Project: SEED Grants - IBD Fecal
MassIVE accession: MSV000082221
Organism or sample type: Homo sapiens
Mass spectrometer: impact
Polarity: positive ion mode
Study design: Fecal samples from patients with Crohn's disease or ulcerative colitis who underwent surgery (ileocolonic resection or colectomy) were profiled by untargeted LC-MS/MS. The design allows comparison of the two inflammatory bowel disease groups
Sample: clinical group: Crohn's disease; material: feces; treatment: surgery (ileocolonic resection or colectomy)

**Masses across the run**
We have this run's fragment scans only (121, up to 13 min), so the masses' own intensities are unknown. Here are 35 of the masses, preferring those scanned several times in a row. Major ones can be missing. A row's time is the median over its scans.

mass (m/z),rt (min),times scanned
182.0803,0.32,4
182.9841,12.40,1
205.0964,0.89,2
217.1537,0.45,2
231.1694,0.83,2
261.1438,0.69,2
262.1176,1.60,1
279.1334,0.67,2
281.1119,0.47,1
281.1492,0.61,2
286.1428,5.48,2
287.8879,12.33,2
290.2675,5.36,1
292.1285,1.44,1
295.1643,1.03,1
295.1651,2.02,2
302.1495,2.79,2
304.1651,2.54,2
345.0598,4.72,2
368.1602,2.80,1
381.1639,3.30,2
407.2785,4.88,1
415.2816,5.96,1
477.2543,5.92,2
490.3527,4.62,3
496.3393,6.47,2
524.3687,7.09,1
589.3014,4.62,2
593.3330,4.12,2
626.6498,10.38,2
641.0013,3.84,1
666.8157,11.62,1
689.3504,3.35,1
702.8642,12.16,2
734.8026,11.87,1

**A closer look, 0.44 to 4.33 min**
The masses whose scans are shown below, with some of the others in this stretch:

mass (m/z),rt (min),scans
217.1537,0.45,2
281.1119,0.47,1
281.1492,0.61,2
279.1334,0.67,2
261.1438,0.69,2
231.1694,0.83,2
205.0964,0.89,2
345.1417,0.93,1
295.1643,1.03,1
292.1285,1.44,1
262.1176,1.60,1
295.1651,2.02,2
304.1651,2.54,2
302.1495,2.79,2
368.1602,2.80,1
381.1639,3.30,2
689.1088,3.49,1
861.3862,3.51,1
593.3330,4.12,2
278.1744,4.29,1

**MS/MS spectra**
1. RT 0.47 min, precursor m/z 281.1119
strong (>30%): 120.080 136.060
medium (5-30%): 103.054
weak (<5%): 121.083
[M+H]+ of C13H16N2O5; probably H-phe-asp-oh, NC(Cc1ccccc1)C(=O)NC(CC(=O)O)C(=O)O or a near isomer.
Peak assignments: 103.054 C8H7+; 120.080 C8H10N+; 136.060 C4H10NO4+

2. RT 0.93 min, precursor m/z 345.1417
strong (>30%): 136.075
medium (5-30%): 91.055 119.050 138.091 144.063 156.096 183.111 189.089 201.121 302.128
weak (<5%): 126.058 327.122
Tentatively Tyr-Tyr, NC(Cc1ccc(O)cc1)C(=O)NC(Cc1ccc(O)cc1)C(=O)O or a related isomer (C18H20N2O5, [M+H]+).
Peak assignments: 136.075 C8H10NO+; 138.091 C8H12NO+; 183.111 C9H15N2O2+; 189.089 C12H13O2+

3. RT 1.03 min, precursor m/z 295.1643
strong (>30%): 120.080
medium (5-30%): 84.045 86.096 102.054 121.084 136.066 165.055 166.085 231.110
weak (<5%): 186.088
Ion C15H23N2O4+, likely [M+H]+ of C15H22N2O4; structure open.
Possible structures for C15H22N2O4 [M+H]+ (probability): H-Leu-Tyr-OH, CC(C)CC(N)C(=O)NC(Cc1ccc(O)cc1)C(=O)O 0.12; Ile-Tyr, CCC(C)C(N)C(=O)NC(Cc1ccc(O)cc1)C(=O)O 0.03; none of these 0.85
Peak assignments: 84.045 C4H6NO+; 86.096 C5H12N+; 102.054 C4H8NO2+; 120.080 C8H10N+; 165.055 C9H9O3+; 166.085 C9H12NO2+

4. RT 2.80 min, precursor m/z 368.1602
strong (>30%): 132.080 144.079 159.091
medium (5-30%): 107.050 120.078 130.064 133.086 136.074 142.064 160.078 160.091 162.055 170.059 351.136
[M+H]+ of C20H21N3O4; probably Tryptophyltyrosine, NC(Cc1c[nH]c2ccccc12)C(=O)NC(Cc1ccc(O)cc1)C(=O)O or a near isomer.
Peak assignments: 130.064 C9H8N+; 132.080 C9H10N+; 136.074 C8H10NO+; 142.064 C10H8N+; 144.079 C10H10N+; 159.091 C10H11N2+; 170.059 C11H8NO+

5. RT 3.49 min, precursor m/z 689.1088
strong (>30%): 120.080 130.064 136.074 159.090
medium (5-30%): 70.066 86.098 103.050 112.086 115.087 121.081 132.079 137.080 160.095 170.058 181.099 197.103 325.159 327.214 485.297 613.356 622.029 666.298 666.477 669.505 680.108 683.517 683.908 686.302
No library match. Formula: undetermined. By mass alone: 159.090 C10H11N2+, 132.079 C9H10N+, 130.064 C9H8N+, 120.080 C8H10N+. Often a marker: 159.090 (tryptophan immonium), 130.064 (indole methylene), 120.080 (phenylalanine immonium); isomers are possible.

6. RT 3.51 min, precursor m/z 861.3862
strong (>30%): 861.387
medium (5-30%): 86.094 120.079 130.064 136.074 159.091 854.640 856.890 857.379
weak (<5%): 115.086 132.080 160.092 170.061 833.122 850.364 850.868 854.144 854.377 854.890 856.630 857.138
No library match. Formula: undetermined. By mass alone: 132.080 C9H10N+, 115.086 C5H11N2O+.

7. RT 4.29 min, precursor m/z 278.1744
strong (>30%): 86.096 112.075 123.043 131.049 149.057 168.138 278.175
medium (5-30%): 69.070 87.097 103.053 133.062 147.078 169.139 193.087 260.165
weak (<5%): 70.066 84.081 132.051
[M+H]+ of C16H23NO3, probably O=C(CCCCc1ccc(O)c(O)c1)N1CCCCC1.
Possible structures for C16H23NO3 [M+H]+ (probability): O=C(CCCCc1ccc(O)c(O)c1)N1CCCCC1 0.75; none of these 0.25
Peak assignments: 69.070 C5H9+; 84.081 C5H10N+ tetrahydropyridinium (piperidine type); 86.096 C5H12N+; 103.053 C8H7+; 112.075 C6H10NO+; 123.043 C7H7O2+; 131.049 C9H7O+; 168.138 C10H18NO+; 278.175 C16H24NO3+ precursor

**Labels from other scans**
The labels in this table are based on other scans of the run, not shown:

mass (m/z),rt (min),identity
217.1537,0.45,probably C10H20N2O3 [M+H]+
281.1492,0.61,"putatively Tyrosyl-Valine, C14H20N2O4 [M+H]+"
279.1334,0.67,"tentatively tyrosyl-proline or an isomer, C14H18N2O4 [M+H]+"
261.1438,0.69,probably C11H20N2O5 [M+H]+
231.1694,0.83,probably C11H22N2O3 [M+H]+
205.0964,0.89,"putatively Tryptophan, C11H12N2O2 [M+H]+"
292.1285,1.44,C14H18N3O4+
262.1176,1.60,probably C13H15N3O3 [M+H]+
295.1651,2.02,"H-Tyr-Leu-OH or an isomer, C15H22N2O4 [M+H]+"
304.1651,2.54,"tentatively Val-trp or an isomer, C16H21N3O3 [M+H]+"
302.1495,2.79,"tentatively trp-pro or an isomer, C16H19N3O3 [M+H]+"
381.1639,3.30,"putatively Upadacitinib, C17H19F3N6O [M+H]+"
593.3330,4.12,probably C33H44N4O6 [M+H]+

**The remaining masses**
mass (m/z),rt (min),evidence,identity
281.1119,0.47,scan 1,"likely H-phe-asp-oh or an isomer, C13H16N2O5 [M+H]+"
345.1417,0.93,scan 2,"tentatively Tyr-Tyr or an isomer, C18H20N2O5 [M+H]+"
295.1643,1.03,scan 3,probably C15H22N2O4 [M+H]+
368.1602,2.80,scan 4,"likely Tryptophyltyrosine or an isomer, C20H21N3O4 [M+H]+"
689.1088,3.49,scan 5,unknown
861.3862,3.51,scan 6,unknown
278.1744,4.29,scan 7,"likely O=C(CCCCc1ccc(O)c(O)c1)N1CCCCC1, C16H23NO3 [M+H]+"